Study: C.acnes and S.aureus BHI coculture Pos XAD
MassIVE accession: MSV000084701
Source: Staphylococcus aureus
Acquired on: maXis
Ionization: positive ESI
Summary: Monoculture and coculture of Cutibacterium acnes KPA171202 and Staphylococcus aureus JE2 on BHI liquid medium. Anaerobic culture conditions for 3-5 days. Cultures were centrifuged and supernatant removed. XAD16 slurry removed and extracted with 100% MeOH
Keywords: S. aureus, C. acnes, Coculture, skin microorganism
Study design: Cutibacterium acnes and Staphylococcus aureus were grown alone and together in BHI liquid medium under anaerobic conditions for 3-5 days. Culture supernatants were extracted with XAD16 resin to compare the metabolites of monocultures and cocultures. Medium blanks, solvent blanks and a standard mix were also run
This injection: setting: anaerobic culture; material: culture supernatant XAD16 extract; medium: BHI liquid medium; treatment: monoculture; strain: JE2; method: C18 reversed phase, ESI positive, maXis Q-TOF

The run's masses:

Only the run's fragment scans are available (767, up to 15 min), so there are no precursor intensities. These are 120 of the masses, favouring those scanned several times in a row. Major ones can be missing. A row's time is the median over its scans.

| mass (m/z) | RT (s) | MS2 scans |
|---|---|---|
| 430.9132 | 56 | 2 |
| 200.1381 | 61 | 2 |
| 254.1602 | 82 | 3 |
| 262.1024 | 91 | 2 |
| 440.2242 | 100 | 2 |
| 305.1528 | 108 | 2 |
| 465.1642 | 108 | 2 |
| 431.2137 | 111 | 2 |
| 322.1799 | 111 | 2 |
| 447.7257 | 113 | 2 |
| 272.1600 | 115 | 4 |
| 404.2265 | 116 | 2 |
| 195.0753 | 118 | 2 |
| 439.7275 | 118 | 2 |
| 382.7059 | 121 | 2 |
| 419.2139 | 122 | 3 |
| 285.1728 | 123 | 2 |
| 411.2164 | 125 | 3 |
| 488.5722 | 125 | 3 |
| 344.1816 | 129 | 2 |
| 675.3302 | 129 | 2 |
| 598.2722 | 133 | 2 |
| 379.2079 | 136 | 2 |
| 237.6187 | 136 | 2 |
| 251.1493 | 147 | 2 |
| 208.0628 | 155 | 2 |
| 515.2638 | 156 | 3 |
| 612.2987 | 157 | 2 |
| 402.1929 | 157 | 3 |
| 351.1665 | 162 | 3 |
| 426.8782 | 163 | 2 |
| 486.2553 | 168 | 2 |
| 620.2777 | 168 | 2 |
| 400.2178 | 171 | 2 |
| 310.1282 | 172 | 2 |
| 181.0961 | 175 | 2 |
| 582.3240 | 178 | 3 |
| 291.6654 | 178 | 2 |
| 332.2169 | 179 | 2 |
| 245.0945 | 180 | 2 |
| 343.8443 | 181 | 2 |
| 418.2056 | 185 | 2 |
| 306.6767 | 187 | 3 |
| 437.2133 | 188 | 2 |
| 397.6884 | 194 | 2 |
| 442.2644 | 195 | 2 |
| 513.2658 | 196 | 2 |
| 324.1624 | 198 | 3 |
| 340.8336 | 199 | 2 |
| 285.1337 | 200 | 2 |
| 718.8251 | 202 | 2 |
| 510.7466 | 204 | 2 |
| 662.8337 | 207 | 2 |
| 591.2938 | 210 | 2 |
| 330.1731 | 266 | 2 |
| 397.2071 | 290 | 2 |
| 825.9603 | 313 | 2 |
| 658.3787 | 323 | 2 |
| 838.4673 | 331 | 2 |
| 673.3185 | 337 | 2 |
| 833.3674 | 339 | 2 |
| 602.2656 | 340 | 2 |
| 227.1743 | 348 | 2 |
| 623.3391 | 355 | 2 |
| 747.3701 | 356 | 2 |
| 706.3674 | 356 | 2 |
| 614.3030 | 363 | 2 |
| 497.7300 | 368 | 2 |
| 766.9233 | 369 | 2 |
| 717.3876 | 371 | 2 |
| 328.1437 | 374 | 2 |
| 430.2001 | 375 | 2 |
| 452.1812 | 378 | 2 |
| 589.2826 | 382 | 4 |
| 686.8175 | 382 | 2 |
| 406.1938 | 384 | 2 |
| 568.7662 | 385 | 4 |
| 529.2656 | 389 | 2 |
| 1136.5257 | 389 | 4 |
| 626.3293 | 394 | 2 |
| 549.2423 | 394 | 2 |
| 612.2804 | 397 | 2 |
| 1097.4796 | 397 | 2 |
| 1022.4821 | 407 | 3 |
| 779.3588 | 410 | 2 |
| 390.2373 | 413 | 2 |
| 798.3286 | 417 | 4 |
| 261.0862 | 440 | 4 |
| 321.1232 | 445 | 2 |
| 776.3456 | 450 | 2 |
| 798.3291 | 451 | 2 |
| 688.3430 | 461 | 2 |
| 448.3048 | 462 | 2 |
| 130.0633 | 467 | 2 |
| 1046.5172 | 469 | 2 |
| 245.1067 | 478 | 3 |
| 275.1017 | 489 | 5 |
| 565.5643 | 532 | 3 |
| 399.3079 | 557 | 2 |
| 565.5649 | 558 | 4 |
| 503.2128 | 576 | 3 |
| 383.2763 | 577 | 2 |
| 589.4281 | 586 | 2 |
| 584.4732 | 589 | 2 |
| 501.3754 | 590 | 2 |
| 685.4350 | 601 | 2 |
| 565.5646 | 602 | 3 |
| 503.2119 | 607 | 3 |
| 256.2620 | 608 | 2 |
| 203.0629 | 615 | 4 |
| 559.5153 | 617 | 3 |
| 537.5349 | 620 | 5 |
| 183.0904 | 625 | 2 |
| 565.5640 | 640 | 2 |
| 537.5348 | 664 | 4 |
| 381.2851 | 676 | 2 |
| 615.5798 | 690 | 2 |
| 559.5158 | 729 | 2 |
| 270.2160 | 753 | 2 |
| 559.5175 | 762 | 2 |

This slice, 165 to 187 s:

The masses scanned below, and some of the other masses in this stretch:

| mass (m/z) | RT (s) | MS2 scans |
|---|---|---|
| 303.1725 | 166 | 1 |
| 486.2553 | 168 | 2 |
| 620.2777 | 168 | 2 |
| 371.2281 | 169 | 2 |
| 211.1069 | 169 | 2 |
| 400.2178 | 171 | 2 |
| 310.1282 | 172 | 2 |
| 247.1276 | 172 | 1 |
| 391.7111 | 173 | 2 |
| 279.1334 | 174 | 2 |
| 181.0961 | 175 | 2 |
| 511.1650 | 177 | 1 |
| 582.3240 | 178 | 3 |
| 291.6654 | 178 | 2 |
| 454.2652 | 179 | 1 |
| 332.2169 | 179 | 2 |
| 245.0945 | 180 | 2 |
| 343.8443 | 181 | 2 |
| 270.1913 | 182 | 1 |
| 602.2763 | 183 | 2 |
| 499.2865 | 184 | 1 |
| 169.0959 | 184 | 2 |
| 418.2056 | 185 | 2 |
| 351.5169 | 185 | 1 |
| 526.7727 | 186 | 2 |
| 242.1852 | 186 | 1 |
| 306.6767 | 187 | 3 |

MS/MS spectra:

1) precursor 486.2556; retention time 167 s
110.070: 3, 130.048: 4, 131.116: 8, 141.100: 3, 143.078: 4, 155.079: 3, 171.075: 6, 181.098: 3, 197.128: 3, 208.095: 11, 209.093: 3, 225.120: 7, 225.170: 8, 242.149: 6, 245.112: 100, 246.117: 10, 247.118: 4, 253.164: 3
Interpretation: The ion is C21H36N5O8+.
Annotated peaks: 171.075 C7H11N2O3+; 225.170 C11H21N4O+; 242.149 C11H20N3O3+; 245.112 C10H17N2O5+

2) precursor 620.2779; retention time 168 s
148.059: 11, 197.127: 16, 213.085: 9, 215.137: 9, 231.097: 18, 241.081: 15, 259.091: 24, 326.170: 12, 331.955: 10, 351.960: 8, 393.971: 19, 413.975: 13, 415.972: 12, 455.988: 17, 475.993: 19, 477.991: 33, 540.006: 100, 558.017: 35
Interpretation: C25H42N5O13+; most likely C25H41N5O13 as [M+H]+. No structure assigned. Some main peaks are unassigned, so the spectrum may be mixed.

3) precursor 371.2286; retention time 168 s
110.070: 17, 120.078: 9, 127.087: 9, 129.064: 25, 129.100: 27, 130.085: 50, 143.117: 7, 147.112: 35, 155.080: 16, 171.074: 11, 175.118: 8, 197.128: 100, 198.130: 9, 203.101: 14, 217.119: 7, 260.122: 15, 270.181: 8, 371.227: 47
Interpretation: C17H31N4O5+; most likely C17H30N4O5 as [M+H]+. No structure assigned.
Ranked candidates for C17H30N4O5 [M+H]+: Pyroglutamylisoleucyllysine, CCC(C)C(NC(=O)C1CCC(=O)N1)C(=O)NC(CCCCN)C(=O)O: 0.12; PyroGlu-Leu-Lys, CC(C)CC(NC(=O)C1CCC(=O)N1)C(=O)NC(CCCCN)C(=O)O: 0.11; not listed: 0.77
Annotated peaks: 110.070 C5H8N3+; 127.087 C6H11N2O+; 129.064 C5H9N2O2+; 130.085 C6H12NO2+; 143.117 C7H15N2O+; 147.112 C6H15N2O2+; 155.080 C7H11N2O2+; 175.118 C6H15N4O2+; 197.128 C10H17N2O2+; 203.101 C8H15N2O4+; 217.119 C9H17N2O4+; 260.122 C10H18N3O5+; 270.181 C13H24N3O3+; 371.227 C17H31N4O5+ (precursor)

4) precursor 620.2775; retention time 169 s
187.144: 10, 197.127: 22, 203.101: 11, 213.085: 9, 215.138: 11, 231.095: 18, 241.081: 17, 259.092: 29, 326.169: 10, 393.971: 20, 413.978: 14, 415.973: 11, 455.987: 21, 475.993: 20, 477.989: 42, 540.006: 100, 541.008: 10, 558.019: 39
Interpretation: C25H42N5O13+; most likely C25H41N5O13 as [M+H]+. No structure assigned. Some main peaks are unassigned, so the spectrum may be mixed.

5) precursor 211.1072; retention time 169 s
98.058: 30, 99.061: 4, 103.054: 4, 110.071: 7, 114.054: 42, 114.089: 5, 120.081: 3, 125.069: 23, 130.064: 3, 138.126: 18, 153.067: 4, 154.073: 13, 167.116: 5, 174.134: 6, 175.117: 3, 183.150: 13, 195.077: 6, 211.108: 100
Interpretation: Tentative composition C10H15N2O3+. This scan alone may not settle the call.

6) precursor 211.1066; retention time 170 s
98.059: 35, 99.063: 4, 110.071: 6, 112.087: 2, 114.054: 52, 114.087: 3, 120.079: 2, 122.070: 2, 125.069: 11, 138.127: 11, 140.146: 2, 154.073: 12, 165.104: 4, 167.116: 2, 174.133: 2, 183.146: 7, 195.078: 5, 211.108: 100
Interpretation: C10H15N2O3+; most likely C10H14N2O3 as [M+H]+. No structure assigned. This scan alone may not settle the call.
Annotated peaks: 98.059 C5H8NO+; 114.054 C5H8NO2+ (C5H7NO lost); 154.073 C7H10N2O2+•; 211.108 C10H15N2O3+ (precursor)

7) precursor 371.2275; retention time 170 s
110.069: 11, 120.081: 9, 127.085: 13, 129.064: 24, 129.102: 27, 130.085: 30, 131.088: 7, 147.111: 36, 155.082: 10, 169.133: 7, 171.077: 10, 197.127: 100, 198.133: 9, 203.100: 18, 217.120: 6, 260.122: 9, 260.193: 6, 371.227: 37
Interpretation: C17H31N4O5+; most likely C17H30N4O5 as [M+H]+. No structure assigned.
Ranked candidates for C17H30N4O5 [M+H]+: Pyroglutamylisoleucyllysine, CCC(C)C(NC(=O)C1CCC(=O)N1)C(=O)NC(CCCCN)C(=O)O: 0.12; PyroGlu-Leu-Lys, CC(C)CC(NC(=O)C1CCC(=O)N1)C(=O)NC(CCCCN)C(=O)O: 0.11; not listed: 0.77
Annotated peaks: 120.081 C8H10N+; 129.102 C6H13N2O+; 130.085 C6H12NO2+; 147.111 C6H15N2O2+; 169.133 C9H17N2O+; 197.127 C10H17N2O2+; 217.120 C14H17O2+; 260.122 C10H18N3O5+; 371.227 C17H31N4O5+ (precursor)

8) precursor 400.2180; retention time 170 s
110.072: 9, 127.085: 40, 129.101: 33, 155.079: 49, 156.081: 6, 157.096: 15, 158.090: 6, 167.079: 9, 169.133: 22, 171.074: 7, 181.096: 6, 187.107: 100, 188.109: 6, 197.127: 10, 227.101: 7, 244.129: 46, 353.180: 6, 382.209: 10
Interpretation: C17H30N5O6+; most likely C17H29N5O6 as [M+H]+. No structure assigned. Class: Polypeptides.
Annotated peaks: 110.072 C5H8N3+; 155.079 C5H9N5O+•; 157.096 C7H13N2O2+; 169.133 C9H17N2O+; 181.096 C9H13N2O2+; 187.107 C8H15N2O3+; 197.127 C10H17N2O2+; 244.129 C10H18N3O4+; 353.180 C16H25N4O5+ (CH5NO lost); 382.209 C17H28N5O5+ (H2O lost)

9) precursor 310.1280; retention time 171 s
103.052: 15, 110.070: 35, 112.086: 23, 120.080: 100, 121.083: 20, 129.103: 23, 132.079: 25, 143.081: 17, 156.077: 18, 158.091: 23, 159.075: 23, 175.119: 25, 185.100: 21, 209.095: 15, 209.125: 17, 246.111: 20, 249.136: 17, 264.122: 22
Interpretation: Tentative composition C15H20NO6+. This scan alone may not settle the call.

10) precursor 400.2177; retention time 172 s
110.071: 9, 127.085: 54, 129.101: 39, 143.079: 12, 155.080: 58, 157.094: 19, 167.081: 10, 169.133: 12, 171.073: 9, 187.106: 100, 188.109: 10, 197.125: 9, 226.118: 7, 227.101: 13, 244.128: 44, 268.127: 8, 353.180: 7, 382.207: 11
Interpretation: C17H30N5O6+; most likely C17H29N5O6 as [M+H]+. No structure assigned. Class: Polypeptides.
Annotated peaks: 110.071 C5H8N3+; 129.101 C6H13N2O+; 155.080 C7H11N2O2+; 167.081 C8H11N2O2+; 169.133 C9H17N2O+; 197.125 C5H17N4O4+; 226.118 C10H16N3O3+; 244.128 C10H18N3O4+; 268.127 C12H18N3O4+; 353.180 C16H25N4O5+ (CH5NO lost); 382.207 C17H28N5O5+ (H2O lost)

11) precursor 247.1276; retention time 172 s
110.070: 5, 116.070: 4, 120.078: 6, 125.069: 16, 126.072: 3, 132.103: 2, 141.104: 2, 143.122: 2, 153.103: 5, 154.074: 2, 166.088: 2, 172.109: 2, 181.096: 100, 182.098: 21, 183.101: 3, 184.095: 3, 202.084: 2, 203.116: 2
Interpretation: Tentatively aspartylleucine, CC(C)CC(NC(=O)C(N)CC(=O)O)C(=O)O or a related isomer (C10H18N2O5, [M+H]+).
Annotated peaks: 153.103 C8H13N2O+ (C2H6O4 lost); 181.096 C9H13N2O2+

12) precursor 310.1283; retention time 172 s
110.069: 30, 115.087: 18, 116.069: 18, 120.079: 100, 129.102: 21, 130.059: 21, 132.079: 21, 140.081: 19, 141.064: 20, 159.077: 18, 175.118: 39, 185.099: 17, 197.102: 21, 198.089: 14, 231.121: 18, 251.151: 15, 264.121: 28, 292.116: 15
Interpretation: Tentative composition C15H20NO6+. This scan alone may not settle the call.

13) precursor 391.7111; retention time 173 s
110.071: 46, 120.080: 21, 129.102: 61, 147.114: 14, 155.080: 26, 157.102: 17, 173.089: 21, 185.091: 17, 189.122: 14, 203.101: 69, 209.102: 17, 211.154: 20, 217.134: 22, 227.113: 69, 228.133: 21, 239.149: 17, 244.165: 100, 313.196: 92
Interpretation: Low-mass fragments fit 120.080 C8H10N+. Possible markers: 120.080 (phenylalanine immonium).

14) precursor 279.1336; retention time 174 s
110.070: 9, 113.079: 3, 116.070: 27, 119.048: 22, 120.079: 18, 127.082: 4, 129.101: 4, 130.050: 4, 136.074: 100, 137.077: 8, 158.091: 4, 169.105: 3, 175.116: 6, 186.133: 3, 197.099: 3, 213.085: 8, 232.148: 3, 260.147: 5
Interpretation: Likely tyrosyl-proline, NC(Cc1ccc(O)cc1)C(=O)N1CCCC1C(=O)O or a close isomer (C14H18N2O4, [M+H]+). This scan alone may not settle the call.
Ranked candidates for C14H18N2O4 [M+H]+: tyrosyl-proline, NC(Cc1ccc(O)cc1)C(=O)N1CCCC1C(=O)O: 0.45; not listed: 0.55
Annotated peaks: 116.070 C5H10NO2+; 119.048 C8H7O+; 130.050 C5H8NO3+; 136.074 C8H10NO+; 213.085 C9H13N2O4+ (C5H6 lost)

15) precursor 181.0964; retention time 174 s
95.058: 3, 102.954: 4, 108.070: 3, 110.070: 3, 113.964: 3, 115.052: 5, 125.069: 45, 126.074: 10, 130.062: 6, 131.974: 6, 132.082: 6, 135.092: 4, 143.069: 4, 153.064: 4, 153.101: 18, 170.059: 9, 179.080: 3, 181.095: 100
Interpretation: Tentative composition C9H13N2O2+. This scan alone may not settle the call.

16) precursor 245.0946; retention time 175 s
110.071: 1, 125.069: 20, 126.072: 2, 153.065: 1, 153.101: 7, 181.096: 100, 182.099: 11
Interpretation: Tentatively Cyclo(L-Pro-OMet), C[S+]([O-])CCC1NC(=O)C2CCCN2C1=O or a related isomer (C10H16N2O3S, [M+H]+). Class: Carboxylic acids and derivatives.
Annotated peaks: 153.101 C8H13N2O+ (C2H4O2S lost); 181.096 C9H13N2O2+ (CH4OS lost)

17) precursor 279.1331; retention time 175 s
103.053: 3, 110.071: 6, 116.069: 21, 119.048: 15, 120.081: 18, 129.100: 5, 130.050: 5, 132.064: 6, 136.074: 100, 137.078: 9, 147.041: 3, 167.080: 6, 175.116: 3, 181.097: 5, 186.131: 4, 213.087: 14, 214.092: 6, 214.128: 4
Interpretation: Tentatively tyrosyl-proline, NC(Cc1ccc(O)cc1)C(=O)N1CCCC1C(=O)O or a related isomer (C14H18N2O4, [M+H]+). Class: Carboxylic acids and derivatives.
Annotated peaks: 119.048 C8H7O+; 120.081 C8H10N+; 130.050 C5H8NO3+; 132.064 C5H10NO3+; 136.074 C8H10NO+; 167.080 C8H11N2O2+; 181.097 C9H13N2O2+ (C5H6O2 lost); 213.087 C9H13N2O4+ (C5H6 lost)

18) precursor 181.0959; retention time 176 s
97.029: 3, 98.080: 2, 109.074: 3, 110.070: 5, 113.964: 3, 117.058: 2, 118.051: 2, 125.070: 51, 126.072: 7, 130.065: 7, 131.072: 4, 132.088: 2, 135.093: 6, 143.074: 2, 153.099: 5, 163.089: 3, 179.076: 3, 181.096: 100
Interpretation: Tentative composition C9H13N2O2+.
Annotated peaks: 97.029 C5H5O2+ (C4H8N2 lost); 125.070 C6H9N2O+ (C3H4O lost); 181.096 C9H13N2O2+ (precursor)

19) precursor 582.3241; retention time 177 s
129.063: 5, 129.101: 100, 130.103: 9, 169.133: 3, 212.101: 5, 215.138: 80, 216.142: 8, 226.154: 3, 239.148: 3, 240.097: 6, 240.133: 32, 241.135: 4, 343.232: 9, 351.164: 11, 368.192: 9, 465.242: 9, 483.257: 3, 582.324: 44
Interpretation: C26H44N7O8+; most likely C26H43N7O8 as [M+H]+. No structure assigned. Class: Polypeptides.
Annotated peaks: 215.138 C10H19N2O3+; 240.133 C11H18N3O3+; 343.232 C16H31N4O4+; 351.164 C16H23N4O5+; 368.192 C16H26N5O5+; 465.242 C21H33N6O6+; 582.324 C26H44N7O8+ (precursor)

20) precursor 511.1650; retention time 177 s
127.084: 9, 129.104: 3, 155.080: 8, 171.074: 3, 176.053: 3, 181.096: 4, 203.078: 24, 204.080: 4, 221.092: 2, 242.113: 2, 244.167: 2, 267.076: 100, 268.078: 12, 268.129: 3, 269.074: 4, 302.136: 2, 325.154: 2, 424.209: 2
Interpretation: Elutes with scan 16, and together they fit one molecule, C10H16N2O3S, as [M+H]+ there and [2M+Na]+ here. So this ion is probably C20H32N4NaO6S2+.
Annotated peaks: 127.084 C4H12N2NaO+; 155.080 C7H11N2O2+

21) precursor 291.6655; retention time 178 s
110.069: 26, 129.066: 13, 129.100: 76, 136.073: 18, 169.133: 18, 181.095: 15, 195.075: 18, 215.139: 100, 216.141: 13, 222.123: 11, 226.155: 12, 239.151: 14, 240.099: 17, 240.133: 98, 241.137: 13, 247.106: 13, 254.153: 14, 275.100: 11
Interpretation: Not annotated.

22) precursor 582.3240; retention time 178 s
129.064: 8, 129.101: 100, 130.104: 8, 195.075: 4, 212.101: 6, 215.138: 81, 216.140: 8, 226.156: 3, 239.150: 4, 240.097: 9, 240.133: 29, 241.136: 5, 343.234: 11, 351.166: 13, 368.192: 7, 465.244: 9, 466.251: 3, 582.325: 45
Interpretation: C26H44N7O8+; most likely C26H43N7O8 as [M+H]+. No structure assigned. Class: Polypeptides.
Annotated peaks: 212.101 C9H14N3O3+; 215.138 C10H19N2O3+; 240.133 C11H18N3O3+; 351.166 C16H23N4O5+; 368.192 C16H26N5O5+; 582.325 C26H44N7O8+ (precursor)

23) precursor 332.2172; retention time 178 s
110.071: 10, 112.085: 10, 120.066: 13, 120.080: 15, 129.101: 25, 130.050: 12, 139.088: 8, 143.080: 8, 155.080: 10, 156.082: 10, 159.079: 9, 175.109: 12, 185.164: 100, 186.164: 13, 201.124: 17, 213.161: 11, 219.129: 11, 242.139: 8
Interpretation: Tentative composition C15H30N3O5+.
Ranked candidates for C15H29N3O5 [M+H]+: Leu-Val-Thr, CC(C)CC(N)C(=O)NC(C(=O)NC(C(=O)O)C(C)O)C(C)C: 0.10; Ile-Val-Thr, CCC(C)C(N)C(=O)NC(C(=O)NC(C(=O)O)C(C)O)C(C)C: 0.04; Val-Ile-Thr, CCC(C)C(NC(=O)C(N)C(C)C)C(=O)NC(C(=O)O)C(C)O: 0.03; not listed: 0.83
Annotated peaks: 110.071 C5H8N3+; 120.066 C4H10NO3+; 120.080 C8H10N+; 130.050 C5H8NO3+; 155.080 C7H11N2O2+; 159.079 C11H11O+; 175.109 C10H13N3+•; 185.164 C10H21N2O+; 201.124 C9H17N2O3+; 242.139 C12H20NO4+ (C3H10N2O lost)

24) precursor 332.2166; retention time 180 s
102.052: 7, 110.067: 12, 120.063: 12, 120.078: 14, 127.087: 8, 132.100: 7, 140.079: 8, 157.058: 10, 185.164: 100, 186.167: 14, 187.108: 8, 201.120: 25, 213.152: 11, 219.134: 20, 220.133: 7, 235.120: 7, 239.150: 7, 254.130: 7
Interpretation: Tentative composition C15H30N3O5+.
Annotated peaks: 185.164 C10H21N2O+; 219.134 C9H19N2O4+; 220.133 C13H18NO2+

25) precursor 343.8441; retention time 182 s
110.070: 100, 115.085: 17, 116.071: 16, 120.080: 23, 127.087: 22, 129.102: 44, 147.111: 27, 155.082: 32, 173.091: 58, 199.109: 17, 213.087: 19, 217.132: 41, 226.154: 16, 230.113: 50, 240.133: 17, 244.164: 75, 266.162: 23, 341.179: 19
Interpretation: Low-mass fragments fit 127.087 C6H11N2O+, 120.080 C8H10N+. Possible markers: 120.080 (phenylalanine immonium).

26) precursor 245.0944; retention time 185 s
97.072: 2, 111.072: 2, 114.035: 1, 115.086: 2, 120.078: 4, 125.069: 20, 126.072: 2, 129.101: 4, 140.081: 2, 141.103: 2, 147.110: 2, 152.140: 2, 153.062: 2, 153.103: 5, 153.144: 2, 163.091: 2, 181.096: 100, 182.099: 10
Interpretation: C10H17N2O3S+; most likely C10H16N2O3S as [M+H]+. No structure assigned. This scan alone may not settle the call.
Ranked candidates for C10H16N2O3S [M+H]+: Cyclo(L-Pro-OMet), C[S+]([O-])CCC1NC(=O)C2CCCN2C1=O: 0.14; not listed: 0.86
Annotated peaks: 181.096 C9H13N2O2+ (CH4OS lost)

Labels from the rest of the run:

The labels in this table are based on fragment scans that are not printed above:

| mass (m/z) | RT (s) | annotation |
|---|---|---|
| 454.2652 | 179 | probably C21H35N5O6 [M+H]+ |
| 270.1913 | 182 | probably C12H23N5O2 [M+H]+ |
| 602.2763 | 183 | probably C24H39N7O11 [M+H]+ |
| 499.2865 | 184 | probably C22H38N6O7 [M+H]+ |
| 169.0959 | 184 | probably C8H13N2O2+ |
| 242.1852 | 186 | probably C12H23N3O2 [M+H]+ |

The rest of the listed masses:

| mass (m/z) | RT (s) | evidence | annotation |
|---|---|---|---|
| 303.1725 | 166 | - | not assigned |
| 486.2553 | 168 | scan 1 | C21H36N5O8+ |
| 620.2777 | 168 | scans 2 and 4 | probably C25H41N5O13 [M+H]+ (the spectrum may be mixed) |
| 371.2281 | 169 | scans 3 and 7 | probably C17H30N4O5 [M+H]+ |
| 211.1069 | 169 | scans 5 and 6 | probably C10H14N2O3 [M+H]+ |
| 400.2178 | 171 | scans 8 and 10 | probably C17H29N5O6 [M+H]+ |
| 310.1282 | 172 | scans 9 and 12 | tentatively C15H20NO6+ |
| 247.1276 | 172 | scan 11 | tentatively aspartylleucine or an isomer, C10H18N2O5 [M+H]+ |
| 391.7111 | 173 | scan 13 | not assigned |
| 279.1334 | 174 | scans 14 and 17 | likely tyrosyl-proline or an isomer, C14H18N2O4 [M+H]+ |
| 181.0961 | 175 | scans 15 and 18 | tentatively C9H13N2O2+ |
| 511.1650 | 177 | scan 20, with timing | probably [2M+Na]+ of the molecule that gives 245.0945 (tentatively Cyclo(L-Pro-OMet) or an isomer) |
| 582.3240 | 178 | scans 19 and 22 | probably C26H43N7O8 [M+H]+ |
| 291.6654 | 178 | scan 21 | not assigned |
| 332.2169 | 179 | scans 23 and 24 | tentatively C15H30N3O5+ |
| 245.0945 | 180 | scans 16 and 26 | tentatively Cyclo(L-Pro-OMet) or an isomer, C10H16N2O3S [M+H]+ |
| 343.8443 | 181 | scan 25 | not assigned |
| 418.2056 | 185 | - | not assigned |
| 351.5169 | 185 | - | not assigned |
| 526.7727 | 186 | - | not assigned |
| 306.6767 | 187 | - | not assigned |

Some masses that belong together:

- At 180 s, 2 masses probably come from one molecule, tentatively Cyclo(L-Pro-OMet) or an isomer (C10H16N2O3S): 245.0945 [M+H]+ and 511.1650 [2M+Na]+.